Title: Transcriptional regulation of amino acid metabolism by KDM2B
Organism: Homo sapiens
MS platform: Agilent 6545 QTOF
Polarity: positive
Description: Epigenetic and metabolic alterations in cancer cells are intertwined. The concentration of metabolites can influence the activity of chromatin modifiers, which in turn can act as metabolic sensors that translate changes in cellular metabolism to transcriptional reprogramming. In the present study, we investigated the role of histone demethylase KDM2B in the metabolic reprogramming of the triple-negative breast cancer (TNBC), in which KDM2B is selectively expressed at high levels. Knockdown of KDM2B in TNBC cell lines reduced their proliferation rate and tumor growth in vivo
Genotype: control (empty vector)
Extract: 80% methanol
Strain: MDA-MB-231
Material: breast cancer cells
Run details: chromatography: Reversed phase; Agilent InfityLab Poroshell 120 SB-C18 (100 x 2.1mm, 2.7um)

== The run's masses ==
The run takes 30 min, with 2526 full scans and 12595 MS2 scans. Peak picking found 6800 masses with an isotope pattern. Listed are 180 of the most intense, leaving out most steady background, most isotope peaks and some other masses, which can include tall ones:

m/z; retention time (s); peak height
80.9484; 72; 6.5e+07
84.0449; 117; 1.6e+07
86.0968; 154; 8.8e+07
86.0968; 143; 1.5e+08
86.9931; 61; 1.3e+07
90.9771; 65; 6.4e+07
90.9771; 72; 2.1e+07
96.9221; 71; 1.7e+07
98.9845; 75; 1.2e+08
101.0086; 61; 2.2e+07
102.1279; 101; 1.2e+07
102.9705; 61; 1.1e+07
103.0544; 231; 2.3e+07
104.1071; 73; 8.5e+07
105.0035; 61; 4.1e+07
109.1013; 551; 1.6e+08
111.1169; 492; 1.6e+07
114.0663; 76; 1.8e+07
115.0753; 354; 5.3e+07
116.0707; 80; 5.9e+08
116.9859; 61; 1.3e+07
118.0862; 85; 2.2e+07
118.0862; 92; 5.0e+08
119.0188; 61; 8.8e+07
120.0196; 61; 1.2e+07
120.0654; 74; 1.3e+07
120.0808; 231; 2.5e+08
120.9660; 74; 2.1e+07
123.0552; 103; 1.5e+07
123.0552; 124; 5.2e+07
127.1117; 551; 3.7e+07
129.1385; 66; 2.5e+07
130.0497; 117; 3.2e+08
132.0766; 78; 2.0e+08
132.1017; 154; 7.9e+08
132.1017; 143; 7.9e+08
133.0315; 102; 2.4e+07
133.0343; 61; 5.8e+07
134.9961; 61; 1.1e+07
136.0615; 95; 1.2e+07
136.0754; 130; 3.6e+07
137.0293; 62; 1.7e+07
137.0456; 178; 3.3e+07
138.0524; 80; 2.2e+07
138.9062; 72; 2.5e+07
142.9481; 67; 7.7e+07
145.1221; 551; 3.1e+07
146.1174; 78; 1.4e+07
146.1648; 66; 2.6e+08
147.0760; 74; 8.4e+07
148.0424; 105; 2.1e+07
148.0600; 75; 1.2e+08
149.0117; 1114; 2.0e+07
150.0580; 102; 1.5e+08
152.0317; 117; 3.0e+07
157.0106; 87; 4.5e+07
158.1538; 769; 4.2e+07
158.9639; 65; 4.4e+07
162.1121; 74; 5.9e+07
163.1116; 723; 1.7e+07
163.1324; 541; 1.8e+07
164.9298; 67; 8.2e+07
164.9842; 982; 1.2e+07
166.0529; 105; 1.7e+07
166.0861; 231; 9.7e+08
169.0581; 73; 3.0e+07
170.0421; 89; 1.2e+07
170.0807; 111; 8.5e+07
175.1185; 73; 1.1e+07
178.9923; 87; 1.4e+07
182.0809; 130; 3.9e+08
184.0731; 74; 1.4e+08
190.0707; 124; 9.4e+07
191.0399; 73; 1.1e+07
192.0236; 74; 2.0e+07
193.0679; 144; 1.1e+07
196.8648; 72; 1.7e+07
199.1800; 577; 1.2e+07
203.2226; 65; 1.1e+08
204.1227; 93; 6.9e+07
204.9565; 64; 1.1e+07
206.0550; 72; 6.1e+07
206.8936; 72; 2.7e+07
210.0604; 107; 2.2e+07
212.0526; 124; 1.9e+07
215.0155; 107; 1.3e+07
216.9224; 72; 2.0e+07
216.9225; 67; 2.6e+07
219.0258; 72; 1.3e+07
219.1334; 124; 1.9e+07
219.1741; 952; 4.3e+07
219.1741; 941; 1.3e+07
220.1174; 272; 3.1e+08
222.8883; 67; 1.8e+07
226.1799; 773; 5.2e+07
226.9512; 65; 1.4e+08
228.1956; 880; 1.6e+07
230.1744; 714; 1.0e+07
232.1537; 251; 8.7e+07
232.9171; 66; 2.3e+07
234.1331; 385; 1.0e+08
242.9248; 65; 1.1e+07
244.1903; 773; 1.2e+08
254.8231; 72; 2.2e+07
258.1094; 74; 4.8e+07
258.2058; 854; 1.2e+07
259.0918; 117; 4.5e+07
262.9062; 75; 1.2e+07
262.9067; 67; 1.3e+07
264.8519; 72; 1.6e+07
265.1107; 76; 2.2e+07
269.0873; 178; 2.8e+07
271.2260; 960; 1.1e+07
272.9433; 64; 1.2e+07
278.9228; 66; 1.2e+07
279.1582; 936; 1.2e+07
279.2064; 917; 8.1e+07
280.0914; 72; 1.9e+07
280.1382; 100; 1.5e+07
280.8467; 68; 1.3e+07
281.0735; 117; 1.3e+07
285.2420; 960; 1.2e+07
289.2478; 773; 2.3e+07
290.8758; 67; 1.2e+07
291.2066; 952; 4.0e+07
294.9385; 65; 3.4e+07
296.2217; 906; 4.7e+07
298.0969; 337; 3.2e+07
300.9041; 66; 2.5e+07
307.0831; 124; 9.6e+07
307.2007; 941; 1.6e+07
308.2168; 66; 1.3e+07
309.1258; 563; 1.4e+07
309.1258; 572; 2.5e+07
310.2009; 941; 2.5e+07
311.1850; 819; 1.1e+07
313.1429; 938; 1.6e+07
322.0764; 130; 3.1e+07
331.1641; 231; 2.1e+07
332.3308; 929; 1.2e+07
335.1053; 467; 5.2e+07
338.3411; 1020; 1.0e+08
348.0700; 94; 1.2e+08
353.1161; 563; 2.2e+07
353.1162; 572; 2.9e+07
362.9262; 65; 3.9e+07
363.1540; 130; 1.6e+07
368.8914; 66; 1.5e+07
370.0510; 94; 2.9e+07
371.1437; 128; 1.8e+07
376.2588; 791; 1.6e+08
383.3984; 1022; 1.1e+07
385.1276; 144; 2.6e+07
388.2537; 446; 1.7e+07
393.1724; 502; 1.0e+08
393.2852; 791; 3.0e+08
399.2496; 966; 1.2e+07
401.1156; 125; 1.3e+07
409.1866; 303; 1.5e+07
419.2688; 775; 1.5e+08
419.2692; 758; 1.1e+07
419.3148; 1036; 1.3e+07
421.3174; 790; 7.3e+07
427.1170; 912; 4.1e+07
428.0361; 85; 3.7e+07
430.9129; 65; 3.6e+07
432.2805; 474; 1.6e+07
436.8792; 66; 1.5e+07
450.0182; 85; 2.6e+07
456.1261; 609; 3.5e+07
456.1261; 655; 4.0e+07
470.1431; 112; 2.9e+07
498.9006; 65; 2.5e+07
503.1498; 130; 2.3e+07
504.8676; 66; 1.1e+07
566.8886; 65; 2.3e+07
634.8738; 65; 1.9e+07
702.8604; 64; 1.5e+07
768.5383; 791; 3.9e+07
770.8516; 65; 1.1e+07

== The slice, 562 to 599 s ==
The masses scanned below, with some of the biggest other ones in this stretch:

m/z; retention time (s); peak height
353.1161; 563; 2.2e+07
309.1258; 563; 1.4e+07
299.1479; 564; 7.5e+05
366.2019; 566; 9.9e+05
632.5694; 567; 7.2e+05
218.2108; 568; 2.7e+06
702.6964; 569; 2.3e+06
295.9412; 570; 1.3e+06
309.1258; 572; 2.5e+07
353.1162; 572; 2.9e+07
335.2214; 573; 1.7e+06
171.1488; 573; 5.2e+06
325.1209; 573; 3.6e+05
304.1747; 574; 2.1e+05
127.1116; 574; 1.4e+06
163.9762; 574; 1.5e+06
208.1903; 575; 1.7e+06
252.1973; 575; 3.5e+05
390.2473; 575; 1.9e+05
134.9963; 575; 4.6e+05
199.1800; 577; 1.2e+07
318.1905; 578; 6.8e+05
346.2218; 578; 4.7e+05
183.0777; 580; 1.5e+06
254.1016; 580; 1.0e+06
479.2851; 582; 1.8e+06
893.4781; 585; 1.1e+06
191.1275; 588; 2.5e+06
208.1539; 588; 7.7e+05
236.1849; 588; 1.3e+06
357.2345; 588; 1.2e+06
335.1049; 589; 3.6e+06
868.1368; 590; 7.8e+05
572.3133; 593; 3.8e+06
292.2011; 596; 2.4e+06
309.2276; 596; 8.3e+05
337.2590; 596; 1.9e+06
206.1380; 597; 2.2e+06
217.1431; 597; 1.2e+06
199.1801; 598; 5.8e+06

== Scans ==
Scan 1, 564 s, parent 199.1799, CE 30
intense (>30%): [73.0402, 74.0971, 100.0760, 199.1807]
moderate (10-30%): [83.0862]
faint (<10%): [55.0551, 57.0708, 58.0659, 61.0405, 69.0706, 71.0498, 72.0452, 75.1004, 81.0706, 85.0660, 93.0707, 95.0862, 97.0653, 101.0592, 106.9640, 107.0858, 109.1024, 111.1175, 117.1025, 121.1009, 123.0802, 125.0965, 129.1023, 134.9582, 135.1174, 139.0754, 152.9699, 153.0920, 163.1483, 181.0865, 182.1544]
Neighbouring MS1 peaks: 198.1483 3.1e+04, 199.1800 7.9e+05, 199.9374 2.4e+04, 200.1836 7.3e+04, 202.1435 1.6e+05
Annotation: Ion C11H23N2O+, likely [M+H]+ of C11H22N2O; structure open. (p = 0.91).
Structure candidates for C11H22N2O [M+H]+, most likely first: 3-cyclohexyl-1,1-diethylurea, CCN(CC)C(=O)NC1CCCCC1 (0.10); not listed (0.90)
Peak assignments: m/z 57.0708 C4H9+; m/z 69.0706 C5H9+; m/z 71.0498 C4H7O+; m/z 72.0452 C3H6NO+; m/z 73.0402 C2H5N2O+; m/z 74.0971 C4H12N+; m/z 81.0706 C6H9+; m/z 83.0862 C6H11+; m/z 93.0707 C7H9+; m/z 95.0862 C7H11+; m/z 100.0760 C5H10NO+; m/z 111.1175 C8H15+; m/z 121.1009 C9H13+; m/z 182.1544 C11H20NO+; m/z 199.1807 precursor

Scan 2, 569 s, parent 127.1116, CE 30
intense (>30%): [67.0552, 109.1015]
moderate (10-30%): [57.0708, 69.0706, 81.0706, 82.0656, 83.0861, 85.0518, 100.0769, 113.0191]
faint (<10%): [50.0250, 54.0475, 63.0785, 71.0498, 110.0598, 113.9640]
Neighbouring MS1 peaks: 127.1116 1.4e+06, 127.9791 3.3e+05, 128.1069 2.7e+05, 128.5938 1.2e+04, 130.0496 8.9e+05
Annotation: Ion C8H15O+, likely [M+H]+ of C8H14O; structure open. (p = 0.96). Class: Organooxygen compounds.
Structure candidates for C8H14O [M+H]+, most likely first: sulcatone, CC(=O)CCC=C(C)C (0.44); 5-Octen-2-one, CCC=CCCC(C)=O (0.05); 3,5-dimethylcyclohexanone, CC1CC(=O)CC(C)C1 (0.04); 5-Methyl-5-hepten-2-one, CC=C(C)CCC(C)=O (0.03); not listed (0.44)
Peak assignments: m/z 57.0708 C4H9+; m/z 67.0552 C5H7+; m/z 69.0706 C5H9+; m/z 71.0498 C4H7O+; m/z 81.0706 C6H9+; m/z 83.0861 C6H11+; m/z 109.1015 C8H13+

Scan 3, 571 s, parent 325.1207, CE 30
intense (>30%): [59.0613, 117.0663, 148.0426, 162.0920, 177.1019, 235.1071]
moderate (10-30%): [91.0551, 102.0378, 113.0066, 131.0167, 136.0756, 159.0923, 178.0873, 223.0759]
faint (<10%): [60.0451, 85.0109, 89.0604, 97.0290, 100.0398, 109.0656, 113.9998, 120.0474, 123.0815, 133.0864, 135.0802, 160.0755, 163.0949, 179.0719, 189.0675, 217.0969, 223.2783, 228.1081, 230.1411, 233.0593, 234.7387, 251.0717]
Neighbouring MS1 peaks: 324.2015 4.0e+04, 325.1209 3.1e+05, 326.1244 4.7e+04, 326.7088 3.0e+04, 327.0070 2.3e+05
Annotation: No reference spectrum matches. No formula scored well. By mass alone: 159.0923 C10H11N2+, 117.0663 C4H9N2O2+, 100.0398 C4H6NO2+, 97.0290 C5H5O2+, 91.0551 C7H7+, 89.0604 C4H9O2+, 60.0451 C2H6NO+. Possible markers: 159.0923 (tryptophan immonium).

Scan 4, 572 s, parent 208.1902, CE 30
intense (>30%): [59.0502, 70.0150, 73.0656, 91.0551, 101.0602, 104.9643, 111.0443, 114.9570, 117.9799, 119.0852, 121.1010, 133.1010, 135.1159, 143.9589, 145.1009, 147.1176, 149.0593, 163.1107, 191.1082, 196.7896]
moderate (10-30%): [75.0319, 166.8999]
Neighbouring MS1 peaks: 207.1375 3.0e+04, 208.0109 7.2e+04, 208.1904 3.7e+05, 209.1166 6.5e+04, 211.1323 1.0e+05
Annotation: Best ion formula, uncertain: C10H26NO3+. This spectrum alone may not be enough to confirm it. Some main peaks are unassigned, so the spectrum may be mixed.

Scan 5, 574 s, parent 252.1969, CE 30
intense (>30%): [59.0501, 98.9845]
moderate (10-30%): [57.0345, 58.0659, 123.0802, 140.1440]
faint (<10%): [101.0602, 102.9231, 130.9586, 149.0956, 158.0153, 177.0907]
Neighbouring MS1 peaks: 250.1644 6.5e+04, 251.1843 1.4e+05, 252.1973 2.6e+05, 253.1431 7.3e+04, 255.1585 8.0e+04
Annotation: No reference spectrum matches. No formula scored well. By mass alone: 140.1440 C9H18N+, 101.0602 C5H9O2+.

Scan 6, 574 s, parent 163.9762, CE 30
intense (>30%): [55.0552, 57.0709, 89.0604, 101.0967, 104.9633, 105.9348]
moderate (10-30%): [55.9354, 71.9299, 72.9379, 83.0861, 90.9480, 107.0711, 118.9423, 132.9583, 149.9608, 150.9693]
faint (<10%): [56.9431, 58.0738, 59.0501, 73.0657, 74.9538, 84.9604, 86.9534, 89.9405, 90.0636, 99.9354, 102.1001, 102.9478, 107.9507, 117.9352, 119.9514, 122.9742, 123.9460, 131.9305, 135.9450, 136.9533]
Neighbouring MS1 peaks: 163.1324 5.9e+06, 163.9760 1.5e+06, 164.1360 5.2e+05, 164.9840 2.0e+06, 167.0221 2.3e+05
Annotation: Likely inorganic or metal-containing ion. (p = 0.80)

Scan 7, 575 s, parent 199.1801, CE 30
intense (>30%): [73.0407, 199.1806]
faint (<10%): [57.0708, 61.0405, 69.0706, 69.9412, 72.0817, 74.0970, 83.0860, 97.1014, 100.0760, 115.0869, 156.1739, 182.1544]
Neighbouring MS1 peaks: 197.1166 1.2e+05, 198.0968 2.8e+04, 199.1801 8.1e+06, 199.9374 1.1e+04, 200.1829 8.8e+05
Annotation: Ion C11H23N2O+, likely [M+H]+ of C11H22N2O; structure open. (p = 0.94).
Peak assignments: m/z 73.0407 C2H5N2O+; m/z 74.0970 C4H12N+; m/z 83.0860 C6H11+; m/z 97.1014 C7H13+; m/z 199.1806 precursor

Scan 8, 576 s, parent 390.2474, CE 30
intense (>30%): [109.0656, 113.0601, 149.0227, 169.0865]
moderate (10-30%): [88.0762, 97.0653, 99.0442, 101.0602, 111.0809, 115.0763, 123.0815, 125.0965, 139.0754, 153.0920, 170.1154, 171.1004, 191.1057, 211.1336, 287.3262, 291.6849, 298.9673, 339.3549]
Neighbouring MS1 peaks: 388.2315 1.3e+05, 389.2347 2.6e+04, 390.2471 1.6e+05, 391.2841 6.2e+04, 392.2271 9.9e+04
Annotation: Composition C19H36NO7+; not identified further. (p = 0.96).
Peak assignments: m/z 97.0653 C6H9O+; m/z 99.0442 C5H7O2+; m/z 101.0602 C5H9O2+; m/z 109.0656 C7H9O+; m/z 111.0809 C7H11O+; m/z 113.0601 C6H9O2+; m/z 115.0763 C6H11O2+; m/z 123.0815 C8H11O+; m/z 125.0965 C8H13O+; m/z 139.0754 C8H11O2+; m/z 153.0920 C9H13O2+; m/z 169.0865 C9H13O3+; m/z 211.1336 C12H19O3+

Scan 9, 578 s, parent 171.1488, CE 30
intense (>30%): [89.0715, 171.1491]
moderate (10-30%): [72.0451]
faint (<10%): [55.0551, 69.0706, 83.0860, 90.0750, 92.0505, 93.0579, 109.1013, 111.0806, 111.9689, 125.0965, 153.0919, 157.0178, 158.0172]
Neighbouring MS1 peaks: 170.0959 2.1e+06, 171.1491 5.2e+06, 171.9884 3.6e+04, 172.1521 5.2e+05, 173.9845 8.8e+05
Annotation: Tentatively 3-Cyclohexyl-1,1-dimethylurea, CN(C)C(=O)NC1CCCCC1 (C9H18N2O, [M+H]+). (p = 0.66).
Structure candidates for C9H18N2O [M+H]+, most likely first: 3-Cyclohexyl-1,1-dimethylurea, CN(C)C(=O)NC1CCCCC1 (0.66); not listed (0.34)
Peak assignments: m/z 72.0451 C3H6NO+; m/z 83.0860 C6H11+; m/z 89.0715 C3H9N2O+; m/z 171.1491 precursor

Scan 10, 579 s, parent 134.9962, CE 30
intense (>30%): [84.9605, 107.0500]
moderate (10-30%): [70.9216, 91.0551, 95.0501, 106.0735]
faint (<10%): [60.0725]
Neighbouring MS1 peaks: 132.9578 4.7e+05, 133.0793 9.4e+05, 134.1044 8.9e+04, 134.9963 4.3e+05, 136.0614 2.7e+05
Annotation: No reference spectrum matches. No formula scored well.

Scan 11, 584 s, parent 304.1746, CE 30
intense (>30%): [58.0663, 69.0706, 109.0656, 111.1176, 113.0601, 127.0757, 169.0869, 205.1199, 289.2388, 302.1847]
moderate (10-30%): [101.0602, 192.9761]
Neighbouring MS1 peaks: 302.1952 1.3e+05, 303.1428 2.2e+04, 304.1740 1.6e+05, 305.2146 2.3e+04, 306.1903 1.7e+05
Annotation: Best ion formula, uncertain: C14H26NO6+. (p = 0.87).
Peak assignments: m/z 58.0663 C3H8N+; m/z 69.0706 C5H9+; m/z 101.0602 C5H9O2+; m/z 109.0656 C7H9O+; m/z 111.1176 C8H15+; m/z 113.0601 C6H9O2+; m/z 127.0757 C7H11O2+; m/z 169.0869 C9H13O3+

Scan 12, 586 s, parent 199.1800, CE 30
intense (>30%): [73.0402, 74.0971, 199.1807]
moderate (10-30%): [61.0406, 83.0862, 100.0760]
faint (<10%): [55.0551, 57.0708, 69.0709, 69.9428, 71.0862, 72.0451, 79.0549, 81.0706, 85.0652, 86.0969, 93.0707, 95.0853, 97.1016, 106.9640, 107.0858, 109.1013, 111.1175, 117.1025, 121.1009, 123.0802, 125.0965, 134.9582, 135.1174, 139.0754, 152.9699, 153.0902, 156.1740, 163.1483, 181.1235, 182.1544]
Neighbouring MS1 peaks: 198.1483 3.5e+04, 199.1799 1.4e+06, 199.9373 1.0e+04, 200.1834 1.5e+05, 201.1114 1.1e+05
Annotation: Ion C11H23N2O+, likely [M+H]+ of C11H22N2O; structure open. (p = 0.91).
Structure candidates for C11H22N2O [M+H]+, most likely first: 3-cyclohexyl-1,1-diethylurea, CCN(CC)C(=O)NC1CCCCC1 (0.10); not listed (0.90)
Peak assignments: m/z 69.0709 C5H9+; m/z 72.0451 C3H6NO+; m/z 73.0402 C2H5N2O+; m/z 74.0971 C4H12N+; m/z 83.0862 C6H11+; m/z 97.1016 C7H13+; m/z 100.0760 C5H10NO+; m/z 111.1175 C8H15+; m/z 121.1009 C9H13+; m/z 199.1807 precursor

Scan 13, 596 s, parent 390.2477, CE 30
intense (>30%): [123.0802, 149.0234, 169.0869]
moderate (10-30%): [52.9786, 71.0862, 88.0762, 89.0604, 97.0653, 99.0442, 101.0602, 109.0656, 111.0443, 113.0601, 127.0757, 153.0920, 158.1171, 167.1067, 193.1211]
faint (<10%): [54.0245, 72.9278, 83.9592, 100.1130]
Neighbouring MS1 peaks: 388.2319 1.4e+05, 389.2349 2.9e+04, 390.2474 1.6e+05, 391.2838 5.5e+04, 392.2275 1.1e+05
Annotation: Composition C19H36NO7+; not identified further. (p = 0.96).
Peak assignments: m/z 71.0862 C5H11+; m/z 89.0604 C4H9O2+; m/z 97.0653 C6H9O+; m/z 99.0442 C5H7O2+; m/z 101.0602 C5H9O2+; m/z 109.0656 C7H9O+; m/z 111.0443 C6H7O2+; m/z 113.0601 C6H9O2+; m/z 123.0802 C8H11O+; m/z 127.0757 C7H11O2+; m/z 149.0234 C8H5O3+; m/z 153.0920 C9H13O2+; m/z 158.1171 C8H16NO2+; m/z 167.1067 C10H15O2+; m/z 169.0869 C9H13O3+

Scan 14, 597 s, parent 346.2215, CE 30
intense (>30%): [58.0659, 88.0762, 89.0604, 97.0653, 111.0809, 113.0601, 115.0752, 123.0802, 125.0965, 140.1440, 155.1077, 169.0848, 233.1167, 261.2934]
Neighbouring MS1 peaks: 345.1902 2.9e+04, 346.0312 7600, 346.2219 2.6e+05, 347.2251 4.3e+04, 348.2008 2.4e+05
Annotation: Best ion formula, uncertain: C17H32NO6+. (p = 0.71).
Peak assignments: m/z 58.0659 C3H8N+; m/z 88.0762 C4H10NO+; m/z 89.0604 C4H9O2+; m/z 97.0653 C6H9O+; m/z 111.0809 C7H11O+; m/z 113.0601 C6H9O2+; m/z 115.0752 C6H11O2+; m/z 123.0802 C8H11O+; m/z 125.0965 C8H13O+; m/z 140.1440 C9H18N+; m/z 155.1077 C9H15O2+

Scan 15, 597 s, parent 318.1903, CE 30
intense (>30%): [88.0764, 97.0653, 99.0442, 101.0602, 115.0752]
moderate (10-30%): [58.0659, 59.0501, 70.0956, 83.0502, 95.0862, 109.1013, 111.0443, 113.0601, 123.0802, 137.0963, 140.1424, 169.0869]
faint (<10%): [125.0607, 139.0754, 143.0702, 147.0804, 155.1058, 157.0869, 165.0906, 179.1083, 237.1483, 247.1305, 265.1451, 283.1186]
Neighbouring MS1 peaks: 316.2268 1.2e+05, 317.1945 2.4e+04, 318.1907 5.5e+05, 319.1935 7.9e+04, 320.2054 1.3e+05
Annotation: Composition C15H28NO6+; not identified further. (p = 0.98).
Peak assignments: m/z 59.0501 C3H7O+; m/z 83.0502 C5H7O+; m/z 95.0862 C7H11+; m/z 97.0653 C6H9O+; m/z 99.0442 C5H7O2+; m/z 101.0602 C5H9O2+; m/z 109.1013 C8H13+; m/z 111.0443 C6H7O2+; m/z 113.0601 C6H9O2+; m/z 115.0752 C6H11O2+; m/z 123.0802 C8H11O+; m/z 125.0607 C7H9O2+; m/z 137.0963 C9H13O+; m/z 139.0754 C8H11O2+; m/z 143.0702 C7H11O3+; m/z 147.0804 C10H11O+; m/z 157.0869 C8H13O3+; m/z 165.0906 C10H13O2+; m/z 169.0869 C9H13O3+; m/z 237.1483 C14H21O3+; m/z 265.1451 C15H21O4+

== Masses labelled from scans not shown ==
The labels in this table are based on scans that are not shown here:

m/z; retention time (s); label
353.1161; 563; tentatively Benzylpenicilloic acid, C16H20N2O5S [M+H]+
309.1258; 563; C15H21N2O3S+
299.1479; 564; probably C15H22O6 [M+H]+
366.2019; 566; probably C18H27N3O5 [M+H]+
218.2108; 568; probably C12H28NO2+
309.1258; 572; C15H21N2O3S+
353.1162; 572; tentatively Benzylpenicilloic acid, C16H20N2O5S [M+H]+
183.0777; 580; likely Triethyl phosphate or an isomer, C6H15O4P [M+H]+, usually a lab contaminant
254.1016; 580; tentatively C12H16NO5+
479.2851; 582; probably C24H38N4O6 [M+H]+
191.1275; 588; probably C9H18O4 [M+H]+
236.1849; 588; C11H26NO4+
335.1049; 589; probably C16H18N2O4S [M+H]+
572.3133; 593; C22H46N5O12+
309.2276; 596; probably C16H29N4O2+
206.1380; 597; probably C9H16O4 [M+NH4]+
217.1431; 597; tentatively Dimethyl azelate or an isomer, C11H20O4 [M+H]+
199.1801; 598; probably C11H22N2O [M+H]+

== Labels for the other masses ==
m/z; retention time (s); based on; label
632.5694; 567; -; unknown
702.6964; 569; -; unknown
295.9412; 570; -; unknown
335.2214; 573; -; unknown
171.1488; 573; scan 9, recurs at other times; tentatively 3-Cyclohexyl-1,1-dimethylurea, C9H18N2O [M+H]+ (perhaps background, or a peak's tail)
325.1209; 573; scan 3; unknown
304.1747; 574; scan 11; tentatively C14H26NO6+
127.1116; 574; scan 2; probably C8H14O [M+H]+
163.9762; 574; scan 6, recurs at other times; probably an inorganic or metal-containing ion (perhaps background, or a peak's tail)
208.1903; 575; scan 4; tentatively C10H26NO3+ (the spectrum may be mixed)
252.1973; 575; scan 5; unknown
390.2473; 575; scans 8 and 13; C19H36NO7+
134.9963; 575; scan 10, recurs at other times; unknown (perhaps background, or a peak's tail)
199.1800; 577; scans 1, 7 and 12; probably C11H22N2O [M+H]+
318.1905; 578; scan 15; C15H28NO6+
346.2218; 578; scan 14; tentatively C17H32NO6+
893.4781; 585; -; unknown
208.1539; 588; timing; probably [M+NH4]+ of the molecule that gives 191.1275 (C9H18O4)
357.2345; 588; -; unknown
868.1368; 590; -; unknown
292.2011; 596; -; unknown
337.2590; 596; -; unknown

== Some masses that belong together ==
- At 588 s, 2 masses probably come from one molecule, C9H18O4: 191.1275 [M+H]+ and 208.1539 [M+NH4]+.